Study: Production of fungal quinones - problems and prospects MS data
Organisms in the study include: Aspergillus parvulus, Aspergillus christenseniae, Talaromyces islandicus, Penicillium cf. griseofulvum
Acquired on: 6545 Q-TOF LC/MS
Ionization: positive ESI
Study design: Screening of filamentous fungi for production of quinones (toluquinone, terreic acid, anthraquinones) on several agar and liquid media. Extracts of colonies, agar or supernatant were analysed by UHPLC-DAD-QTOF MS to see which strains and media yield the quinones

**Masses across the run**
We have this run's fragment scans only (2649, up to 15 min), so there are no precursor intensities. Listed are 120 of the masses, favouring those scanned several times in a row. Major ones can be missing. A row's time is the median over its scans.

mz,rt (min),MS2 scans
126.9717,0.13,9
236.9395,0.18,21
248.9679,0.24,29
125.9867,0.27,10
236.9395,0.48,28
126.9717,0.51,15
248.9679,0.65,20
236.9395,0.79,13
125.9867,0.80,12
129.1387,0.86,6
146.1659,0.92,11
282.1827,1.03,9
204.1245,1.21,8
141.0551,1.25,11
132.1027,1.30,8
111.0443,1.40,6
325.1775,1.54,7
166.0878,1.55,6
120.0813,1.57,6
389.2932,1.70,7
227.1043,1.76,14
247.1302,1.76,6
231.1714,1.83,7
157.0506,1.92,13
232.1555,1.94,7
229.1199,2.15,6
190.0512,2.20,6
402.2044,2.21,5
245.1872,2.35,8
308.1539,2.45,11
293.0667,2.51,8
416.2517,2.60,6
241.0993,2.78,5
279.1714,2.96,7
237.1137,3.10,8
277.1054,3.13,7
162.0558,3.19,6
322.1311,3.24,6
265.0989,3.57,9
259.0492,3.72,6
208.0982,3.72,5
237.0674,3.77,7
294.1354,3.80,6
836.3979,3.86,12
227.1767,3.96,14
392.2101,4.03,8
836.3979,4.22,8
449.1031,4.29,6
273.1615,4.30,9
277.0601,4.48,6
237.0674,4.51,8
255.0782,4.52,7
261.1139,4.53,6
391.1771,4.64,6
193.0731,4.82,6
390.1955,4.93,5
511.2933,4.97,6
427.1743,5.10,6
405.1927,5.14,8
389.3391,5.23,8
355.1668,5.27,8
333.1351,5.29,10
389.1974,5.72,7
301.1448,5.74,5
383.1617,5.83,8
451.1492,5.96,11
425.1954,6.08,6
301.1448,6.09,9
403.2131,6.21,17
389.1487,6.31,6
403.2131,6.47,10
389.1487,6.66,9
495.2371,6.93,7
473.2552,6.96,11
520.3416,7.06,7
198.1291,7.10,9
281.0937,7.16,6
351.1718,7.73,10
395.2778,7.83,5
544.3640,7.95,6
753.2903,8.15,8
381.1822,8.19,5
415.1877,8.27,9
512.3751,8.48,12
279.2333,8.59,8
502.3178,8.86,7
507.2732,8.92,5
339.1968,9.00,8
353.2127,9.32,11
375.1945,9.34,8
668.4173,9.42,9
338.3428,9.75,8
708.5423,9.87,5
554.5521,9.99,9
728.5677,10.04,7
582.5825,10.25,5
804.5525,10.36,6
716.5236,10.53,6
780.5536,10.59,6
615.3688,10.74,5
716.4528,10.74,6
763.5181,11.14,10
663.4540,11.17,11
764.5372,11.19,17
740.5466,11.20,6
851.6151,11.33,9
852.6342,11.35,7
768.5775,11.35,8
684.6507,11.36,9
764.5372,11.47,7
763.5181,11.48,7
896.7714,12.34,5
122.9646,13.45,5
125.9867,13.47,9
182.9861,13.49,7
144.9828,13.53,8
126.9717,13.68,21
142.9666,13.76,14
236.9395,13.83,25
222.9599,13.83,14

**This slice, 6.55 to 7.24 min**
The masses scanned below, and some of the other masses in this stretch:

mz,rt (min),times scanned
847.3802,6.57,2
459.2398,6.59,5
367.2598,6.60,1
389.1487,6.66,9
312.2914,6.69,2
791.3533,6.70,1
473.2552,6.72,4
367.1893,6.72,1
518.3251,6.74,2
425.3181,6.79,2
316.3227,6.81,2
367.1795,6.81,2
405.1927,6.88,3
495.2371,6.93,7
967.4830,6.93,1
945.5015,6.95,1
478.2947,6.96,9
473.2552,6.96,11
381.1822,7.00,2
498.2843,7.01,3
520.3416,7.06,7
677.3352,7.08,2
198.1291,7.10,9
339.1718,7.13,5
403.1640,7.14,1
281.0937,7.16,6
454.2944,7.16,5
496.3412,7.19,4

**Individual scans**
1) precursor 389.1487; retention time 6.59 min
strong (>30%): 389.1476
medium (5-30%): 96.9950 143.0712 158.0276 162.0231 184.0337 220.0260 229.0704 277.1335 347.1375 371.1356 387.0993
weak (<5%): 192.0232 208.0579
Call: Likely formula C21H22N2O4 ([M+Na]+, ion C21H22N2NaO4+). Class: Isoindoles and derivatives. Another ion of the same compound would help confirm this.
Peak assignments:
- m/z 389.1476 C21H22N2NaO4+ (precursor)
- m/z 371.1356 C21H20N2NaO3+ (H2O lost)
- m/z 277.1335 C18H17N2O+
- m/z 229.0704 C11H12NNaO3+•
- m/z 208.0579 C8H11NNaO4+
- m/z 143.0712 C8H10NNa+•

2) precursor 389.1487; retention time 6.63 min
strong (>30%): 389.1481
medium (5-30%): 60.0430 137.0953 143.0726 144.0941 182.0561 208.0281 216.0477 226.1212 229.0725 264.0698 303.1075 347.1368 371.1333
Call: Likely formula C21H22N2O4 ([M+Na]+, ion C21H22N2NaO4+). Class: Isoindoles and derivatives. Another ion of the same compound would help confirm this.
Peak assignments:
- m/z 389.1481 C21H22N2NaO4+ (precursor)
- m/z 371.1333 C21H20N2NaO3+ (H2O lost)
- m/z 347.1368 C19H20N2NaO3+ (C2H2O lost)
- m/z 229.0725 C14H10N2Na+
- m/z 182.0561 C10H9NNaO+
- m/z 143.0726 C10H9N+•
- m/z 137.0953 C9H13O+

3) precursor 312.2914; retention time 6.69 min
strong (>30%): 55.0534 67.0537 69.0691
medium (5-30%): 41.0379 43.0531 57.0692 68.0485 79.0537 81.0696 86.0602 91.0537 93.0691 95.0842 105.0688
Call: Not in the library, but it fragments like SPB 18:1;O2 offset by +12.0000 = +C. (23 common, 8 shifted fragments) So [M+H]+ of C19H37NO2. The formula is firmer than the structure.
Peak assignments:
- m/z 105.0688 C8H9+
- m/z 95.0842 C7H11+
- m/z 93.0691 C7H9+
- m/z 91.0537 C7H7+
- m/z 86.0602 C4H8NO+
- m/z 81.0696 C6H9+
- m/z 79.0537 C6H7+
- m/z 69.0691 C5H9+
- m/z 68.0485 C4H6N+
- m/z 67.0537 C5H7+
- m/z 57.0692 C4H9+
- m/z 55.0534 C4H7+
- m/z 43.0531 C3H7+
- m/z 41.0379 C3H5+

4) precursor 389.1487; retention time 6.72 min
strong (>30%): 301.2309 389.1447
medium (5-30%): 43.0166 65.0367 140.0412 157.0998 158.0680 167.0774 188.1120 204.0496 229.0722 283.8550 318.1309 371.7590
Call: Ion formula C21H22N2NaO4+; adduct and structure open. Another ion of the same compound would help confirm this.

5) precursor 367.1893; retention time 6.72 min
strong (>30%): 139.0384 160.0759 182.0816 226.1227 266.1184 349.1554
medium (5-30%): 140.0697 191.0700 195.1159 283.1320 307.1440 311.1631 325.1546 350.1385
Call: Not annotated.

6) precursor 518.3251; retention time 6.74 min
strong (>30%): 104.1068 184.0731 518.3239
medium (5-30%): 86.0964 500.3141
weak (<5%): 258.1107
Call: Level 3: LPC 18:3 | C26H48NO7P | [M+H]+.
Peak assignments:
- m/z 518.3239 C26H49NO7P+ (precursor)
- m/z 500.3141 C26H47NO6P+ (H2O lost)
- m/z 184.0731 C5H15NO4P+
- m/z 104.1068 C5H14NO+
- m/z 86.0964 C5H12N+

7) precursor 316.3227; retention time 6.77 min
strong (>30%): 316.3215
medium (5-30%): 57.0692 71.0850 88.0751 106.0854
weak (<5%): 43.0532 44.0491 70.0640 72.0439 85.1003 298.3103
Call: Ion formula C19H42NO2+; adduct and structure open.
Peak assignments:
- m/z 316.3215 C19H42NO2+ (precursor)
- m/z 298.3103 C19H40NO+ (H2O lost)
- m/z 85.1003 C6H13+
- m/z 71.0850 C5H11+
- m/z 57.0692 C4H9+
- m/z 43.0532 C3H7+

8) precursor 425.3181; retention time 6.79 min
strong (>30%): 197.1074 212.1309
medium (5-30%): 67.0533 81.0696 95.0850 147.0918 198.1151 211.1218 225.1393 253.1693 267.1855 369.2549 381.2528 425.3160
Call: Likely formula C27H40N2O2 ([M+H]+, ion C27H41N2O2+).
Peak assignments:
- m/z 425.3160 C27H41N2O2+ (precursor)
- m/z 381.2528 C24H33N2O2+ (C3H8 lost)
- m/z 369.2549 C23H33N2O2+ (C4H8 lost)
- m/z 267.1855 C18H23N2+
- m/z 253.1693 C17H21N2+
- m/z 225.1393 C15H17N2+
- m/z 212.1309 C14H16N2+•
- m/z 211.1218 C14H15N2+
- m/z 197.1074 C13H13N2+
- m/z 147.0918 C9H11N2+
- m/z 95.0850 C7H11+
- m/z 81.0696 C6H9+
- m/z 67.0533 C5H7+

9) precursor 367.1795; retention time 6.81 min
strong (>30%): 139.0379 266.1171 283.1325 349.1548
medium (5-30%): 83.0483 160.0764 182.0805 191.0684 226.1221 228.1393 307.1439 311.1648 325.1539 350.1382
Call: No confident match or formula.

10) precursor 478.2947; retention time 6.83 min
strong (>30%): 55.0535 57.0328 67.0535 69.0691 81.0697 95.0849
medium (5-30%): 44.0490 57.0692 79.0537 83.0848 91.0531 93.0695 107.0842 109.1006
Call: Likely formula C23H44NO7P ([M+H]+, ion C23H45NO7P+). Class: Glycerophospholipids.
Peak assignments:
- m/z 109.1006 C8H13+
- m/z 107.0842 C8H11+
- m/z 95.0849 C7H11+
- m/z 93.0695 C7H9+
- m/z 91.0531 C7H7+
- m/z 83.0848 C6H11+
- m/z 81.0697 C6H9+
- m/z 79.0537 C6H7+
- m/z 69.0691 C5H9+
- m/z 67.0535 C5H7+
- m/z 57.0692 C4H9+
- m/z 57.0328 C3H5O+
- m/z 55.0535 C4H7+
- m/z 44.0490 C2H6N+

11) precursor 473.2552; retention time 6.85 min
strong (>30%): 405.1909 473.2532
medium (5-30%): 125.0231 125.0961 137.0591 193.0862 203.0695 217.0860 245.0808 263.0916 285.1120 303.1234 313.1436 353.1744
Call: [M+H]+ of C27H36O7; best candidate, uncertain: Avertoxin A, CCC1OC2OC(C=CC=CC=Cc3oc(=O)cc(OCC=C(C)C)c3C)C(O)C2(C)C1(C)O. Class: Furofurans.
Chance of each structure for C27H36O7 [M+H]+:
- Avertoxin A, CCC1OC2OC(C=CC=CC=Cc3oc(=O)cc(OCC=C(C)C)c3C)C(O)C2(C)C1(C)O (0.69)
- something else (0.31)
Peak assignments:
- m/z 473.2532 C27H37O7+ (precursor)
- m/z 405.1909 C22H29O7+ (C5H8 lost)
- m/z 353.1744 C22H25O4+
- m/z 313.1436 C19H21O4+
- m/z 303.1234 C17H19O5+
- m/z 285.1120 C17H17O4+
- m/z 263.0916 C14H15O5+
- m/z 245.0808 C14H13O4+
- m/z 217.0860 C13H13O3+
- m/z 203.0695 C12H11O3+
- m/z 193.0862 C11H13O3+
- m/z 137.0591 C8H9O2+
- m/z 125.0961 C8H13O+
- m/z 125.0231 C6H5O3+

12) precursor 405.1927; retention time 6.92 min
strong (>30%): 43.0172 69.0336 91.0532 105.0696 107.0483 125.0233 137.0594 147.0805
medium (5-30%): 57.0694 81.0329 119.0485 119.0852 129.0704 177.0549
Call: Ion formula C22H29O7+; adduct and structure open. Possibly formed in the source.
Peak assignments:
- m/z 177.0549 C10H9O3+
- m/z 147.0805 C10H11O+
- m/z 137.0594 C8H9O2+
- m/z 129.0704 C10H9+
- m/z 125.0233 C6H5O3+
- m/z 119.0852 C9H11+
- m/z 119.0485 C8H7O+
- m/z 107.0483 C7H7O+
- m/z 105.0696 C8H9+
- m/z 91.0532 C7H7+
- m/z 81.0329 C5H5O+
- m/z 69.0336 C4H5O+
- m/z 57.0694 C4H9+
- m/z 43.0172 C2H3O+

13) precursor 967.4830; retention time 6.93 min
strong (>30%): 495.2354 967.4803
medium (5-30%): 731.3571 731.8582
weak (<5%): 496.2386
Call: Comes out with scan 11, and together they fit one molecule, C27H36O7, as [M+H]+ there and [2M+Na]+ here. That would make the ion C54H72NaO14+.

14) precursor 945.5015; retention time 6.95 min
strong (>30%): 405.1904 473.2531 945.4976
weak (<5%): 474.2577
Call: Appears at about the same time as scan 11, and together they fit one molecule, C27H36O7, as [M+H]+ there and [2M+H]+ here. So this ion is probably C54H73O14+.
Peak assignments:
- m/z 945.4976 C54H73O14+ (precursor)
- m/z 473.2531 C27H37O7+
- m/z 405.1904 C22H29O7+

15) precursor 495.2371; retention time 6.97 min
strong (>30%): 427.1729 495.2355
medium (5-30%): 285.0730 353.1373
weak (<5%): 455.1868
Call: Elutes with scan 11, and the two masses fit one molecule, C27H36O7, as [M+H]+ there and [M+Na]+ here. That would make the ion C27H36NaO7+.

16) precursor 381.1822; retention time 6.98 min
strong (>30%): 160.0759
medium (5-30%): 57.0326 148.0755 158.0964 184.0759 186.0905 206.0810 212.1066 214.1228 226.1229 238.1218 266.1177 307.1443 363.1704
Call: Likely formula C22H24N2O4 ([M+H]+, ion C22H25N2O4+).
Peak assignments:
- m/z 363.1704 C22H23N2O3+ (H2O lost)
- m/z 307.1443 C19H19N2O2+ (C3H6O2 lost)
- m/z 266.1177 C17H16NO2+
- m/z 238.1218 C16H16NO+
- m/z 226.1229 C15H16NO+
- m/z 214.1228 C14H16NO+
- m/z 212.1066 C14H14NO+
- m/z 206.0810 C11H12NO3+
- m/z 186.0905 C12H12NO+
- m/z 184.0759 C12H10NO+
- m/z 160.0759 C10H10NO+
- m/z 158.0964 C11H12N+
- m/z 148.0755 C9H10NO+
- m/z 57.0326 C3H5O+

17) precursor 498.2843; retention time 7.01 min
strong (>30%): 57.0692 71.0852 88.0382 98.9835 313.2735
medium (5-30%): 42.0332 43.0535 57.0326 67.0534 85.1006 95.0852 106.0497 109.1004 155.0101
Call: Tentatively the lipid LPS 16:0 (C22H44NO9P, [M+H]+).
Peak assignments:
- m/z 313.2735 C19H37O3+
- m/z 155.0101 C3H8O5P+
- m/z 109.1004 C8H13+
- m/z 106.0497 C3H8NO3+
- m/z 98.9835 H4O4P+
- m/z 95.0852 C7H11+
- m/z 88.0382 C3H6NO2+
- m/z 85.1006 C6H13+
- m/z 71.0852 C5H11+
- m/z 67.0534 C5H7+
- m/z 57.0692 C4H9+
- m/z 57.0326 C3H5O+
- m/z 43.0535 C3H7+
- m/z 42.0332 C2H4N+

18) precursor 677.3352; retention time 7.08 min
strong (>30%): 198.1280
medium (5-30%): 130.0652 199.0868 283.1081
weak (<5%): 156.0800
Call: [2M+H]+ of C20H22N2O3; best candidate, uncertain: CC(=O)C1=C(O)C(Cc2c[nH]c3cccc(CC=C(C)C)c23)N=C1O. Another ion of the same compound would help confirm this.
Peak assignments:
- m/z 283.1081 C16H15N2O3+
- m/z 199.0868 C12H11N2O+
- m/z 198.1280 C14H16N+
- m/z 130.0652 C9H8N+

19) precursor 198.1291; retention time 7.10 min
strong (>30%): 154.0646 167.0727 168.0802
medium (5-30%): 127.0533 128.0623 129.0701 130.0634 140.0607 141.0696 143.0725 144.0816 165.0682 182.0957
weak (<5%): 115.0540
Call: Ion formula C14H16N+; adduct and structure open.
Peak assignments:
- m/z 182.0957 C13H12N+ (CH4 lost)
- m/z 168.0802 C12H10N+ (C2H6 lost)
- m/z 154.0646 C11H8N+ (C3H8 lost)
- m/z 141.0696 C11H9+ (C3H7N lost)
- m/z 129.0701 C10H9+ (C4H7N lost)
- m/z 128.0623 C10H8+•
- m/z 127.0533 C10H7+ (C4H9N lost)
- m/z 115.0540 C9H7+ (C5H9N lost)

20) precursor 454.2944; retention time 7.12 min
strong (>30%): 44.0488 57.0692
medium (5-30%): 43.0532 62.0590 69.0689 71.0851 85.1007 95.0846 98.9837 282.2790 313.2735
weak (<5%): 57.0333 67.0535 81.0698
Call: Tentatively the lipid LPE 16:0 (C21H44NO7P, [M+H]+).
Peak assignments:
- m/z 313.2735 C19H37O3+
- m/z 282.2790 C18H36NO+
- m/z 98.9837 H4O4P+
- m/z 95.0846 C7H11+
- m/z 85.1007 C6H13+
- m/z 71.0851 C5H11+
- m/z 69.0689 C5H9+
- m/z 67.0535 C5H7+
- m/z 62.0590 C2H8NO+
- m/z 57.0692 C4H9+
- m/z 44.0488 C2H6N+
- m/z 43.0532 C3H7+

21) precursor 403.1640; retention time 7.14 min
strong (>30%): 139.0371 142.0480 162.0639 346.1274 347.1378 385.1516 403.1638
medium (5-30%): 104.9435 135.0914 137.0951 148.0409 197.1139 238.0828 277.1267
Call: Formula candidates: C19H23N4O6+, score 0.58. The first would be C19H22N4O6 as [M+H]+. Under C19H23N4O6+: assigned ions: 385.1516 C19H21N4O5+, 346.1274 C18H20NO6+, 137.0951 C9H13O+, 135.0914 C8H11N2+. Mass differences fit H2O to 385.1516.

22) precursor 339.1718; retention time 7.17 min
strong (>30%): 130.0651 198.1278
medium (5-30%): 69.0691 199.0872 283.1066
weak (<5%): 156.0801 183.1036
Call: Appears at about the same time as scan 18, and together they fit one molecule, C20H22N2O3, as [2M+H]+ there and [M+H]+ here. Likely CC(=O)C1=C(O)C(Cc2c[nH]c3cccc(CC=C(C)C)c23)N=C1O (C20H22N2O3, [M+H]+). Class: Indoles and derivatives.
Chance of each structure for C20H22N2O3 [M+H]+:
- CC(=O)C1=C(O)C(Cc2c[nH]c3cccc(CC=C(C)C)c23)N=C1O (0.72)
- something else (0.28)
Peak assignments:
- m/z 283.1066 C16H15N2O3+ (*Cc1cccc2[nH]cc(CC3N=C(O)C(C(C)=O)=C3O)c12)
- m/z 199.0872 C12H11N2O+
- m/z 198.1278 C14H16N+ (*Cc1c[nH]c2cccc(CC=C(C)C)c12)
- m/z 156.0801 C11H10N+
- m/z 130.0651 C9H8N+ indolylmethyl (quinolinium)
- m/z 69.0691 C5H9+ (*CC=C(C)C)

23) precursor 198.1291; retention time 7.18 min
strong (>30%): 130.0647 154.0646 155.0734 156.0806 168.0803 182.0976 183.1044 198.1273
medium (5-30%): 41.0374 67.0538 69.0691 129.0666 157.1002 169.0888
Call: Ion formula C14H16N+; adduct and structure open.
Peak assignments:
- m/z 198.1273 C14H16N+ (precursor)
- m/z 183.1044 C13H13N+•
- m/z 169.0888 C12H11N+•
- m/z 168.0803 C12H10N+ (C2H6 lost)
- m/z 157.1002 C12H13+ (C2H3N lost)
- m/z 156.0806 C11H10N+ (C3H6 lost)
- m/z 155.0734 C11H9N+•
- m/z 154.0646 C11H8N+ (C3H8 lost)
- m/z 130.0647 C9H8N+ (C5H8 lost)
- m/z 69.0691 C5H9+
- m/z 67.0538 C5H7+
- m/z 41.0374 C3H5+

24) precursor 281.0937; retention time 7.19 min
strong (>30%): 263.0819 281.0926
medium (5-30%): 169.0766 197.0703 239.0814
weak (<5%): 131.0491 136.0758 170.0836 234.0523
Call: Likely formula C16H12N2O3 ([M+H]+, ion C16H13N2O3+).
Peak assignments:
- m/z 281.0926 C16H13N2O3+ (precursor)
- m/z 263.0819 C16H11N2O2+ (H2O lost)
- m/z 239.0814 C14H11N2O2+ (C2H2O lost)
- m/z 197.0703 C12H9N2O+ (C4H4O2 lost)
- m/z 169.0766 C11H9N2+
- m/z 131.0491 C9H7O+

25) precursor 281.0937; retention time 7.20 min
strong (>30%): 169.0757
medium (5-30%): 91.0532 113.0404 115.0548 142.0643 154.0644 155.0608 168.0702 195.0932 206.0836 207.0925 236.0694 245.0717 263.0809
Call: Likely formula C16H12N2O3 ([M+H]+, ion C16H13N2O3+).
Peak assignments:
- m/z 263.0809 C16H11N2O2+ (H2O lost)
- m/z 245.0717 C16H9N2O+ (2 H2O lost)
- m/z 236.0694 C15H10NO2+ (CH3NO lost)
- m/z 207.0925 C14H11N2+ (C2H2O3 lost)
- m/z 206.0836 C14H10N2+•
- m/z 169.0757 C11H9N2+
- m/z 155.0608 C10H7N2+
- m/z 154.0644 C11H8N+
- m/z 142.0643 C10H8N+
- m/z 115.0548 C9H7+
- m/z 91.0532 C7H7+

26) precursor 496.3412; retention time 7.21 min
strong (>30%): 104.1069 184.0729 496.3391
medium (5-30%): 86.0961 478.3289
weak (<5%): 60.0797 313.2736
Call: [M+H]+ of LPC 16:0, C24H50NO7P (rule-based lipid annotation).
Peak assignments:
- m/z 496.3391 C24H51NO7P+ (precursor)
- m/z 478.3289 C24H49NO6P+ (H2O lost)
- m/z 184.0729 C5H15NO4P+
- m/z 104.1069 C5H14NO+
- m/z 86.0961 C5H12N+

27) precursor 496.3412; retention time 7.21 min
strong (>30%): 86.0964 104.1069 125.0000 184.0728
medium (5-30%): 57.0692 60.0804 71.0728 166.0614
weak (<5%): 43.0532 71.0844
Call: Lipid: LPC 16:0 (C24H50NO7P, [M+H]+).
Peak assignments:
- m/z 184.0728 C5H15NO4P+
- m/z 166.0614 C5H13NO3P+
- m/z 125.0000 C2H6O4P+
- m/z 104.1069 C5H14NO+
- m/z 86.0964 C5H12N+
- m/z 60.0804 C3H10N+
- m/z 57.0692 C4H9+

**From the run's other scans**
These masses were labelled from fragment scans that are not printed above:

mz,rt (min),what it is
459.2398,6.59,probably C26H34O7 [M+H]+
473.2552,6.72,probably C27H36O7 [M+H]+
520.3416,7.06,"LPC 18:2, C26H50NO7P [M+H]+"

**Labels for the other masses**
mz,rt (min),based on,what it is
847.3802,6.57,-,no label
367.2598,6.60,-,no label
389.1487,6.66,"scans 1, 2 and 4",probably C21H22N2O4 [M+Na]+
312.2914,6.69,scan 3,probably C19H37NO2 [M+H]+
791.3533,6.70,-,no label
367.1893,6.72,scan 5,no label
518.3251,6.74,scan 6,"LPC 18:3, C26H48NO7P [M+H]+"
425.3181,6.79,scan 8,probably C27H40N2O2 [M+H]+
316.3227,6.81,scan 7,C19H42NO2+
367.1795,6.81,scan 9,no label
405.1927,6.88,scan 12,C22H29O7+
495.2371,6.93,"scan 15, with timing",probably [M+Na]+ of the molecule that gives 473.2552 (tentatively Avertoxin A)
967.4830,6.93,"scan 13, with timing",probably [2M+Na]+ of the molecule that gives 473.2552 (tentatively Avertoxin A)
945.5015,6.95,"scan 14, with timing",probably [2M+H]+ of the molecule that gives 473.2552 (tentatively Avertoxin A)
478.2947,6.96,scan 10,probably C23H44NO7P [M+H]+
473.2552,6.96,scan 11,"tentatively Avertoxin A, C27H36O7 [M+H]+"
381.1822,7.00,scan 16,probably C22H24N2O4 [M+H]+
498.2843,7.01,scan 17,"tentatively LPS 16:0, C22H44NO9P [M+H]+"
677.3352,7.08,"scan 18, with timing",probably [2M+H]+ of the molecule that gives 339.1718 (C20H22N2O3)
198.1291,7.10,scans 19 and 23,C14H16N+
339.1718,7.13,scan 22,"likely CC(=O)C1=C(O)C(Cc2c[nH]c3cccc(CC=C(C)C)c23)N=C1O, C20H22N2O3 [M+H]+"
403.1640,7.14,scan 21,no label
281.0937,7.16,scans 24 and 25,probably C16H12N2O3 [M+H]+
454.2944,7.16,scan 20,"tentatively LPE 16:0, C21H44NO7P [M+H]+"
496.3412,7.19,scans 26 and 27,"LPC 16:0, C24H50NO7P [M+H]+"

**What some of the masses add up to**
- At 6.96 min, 4 masses probably come from one molecule, tentatively Avertoxin A (C27H36O7): 473.2552 [M+H]+, 495.2371 [M+Na]+, 945.5015 [2M+H]+ and 967.4830 [2M+Na]+.
- At 7.13 min, 2 masses probably come from one molecule, likely CC(=O)C1=C(O)C(Cc2c[nH]c3cccc(CC=C(C)C)c23)N=C1O (C20H22N2O3): 339.1718 [M+H]+ and 677.3352 [2M+H]+.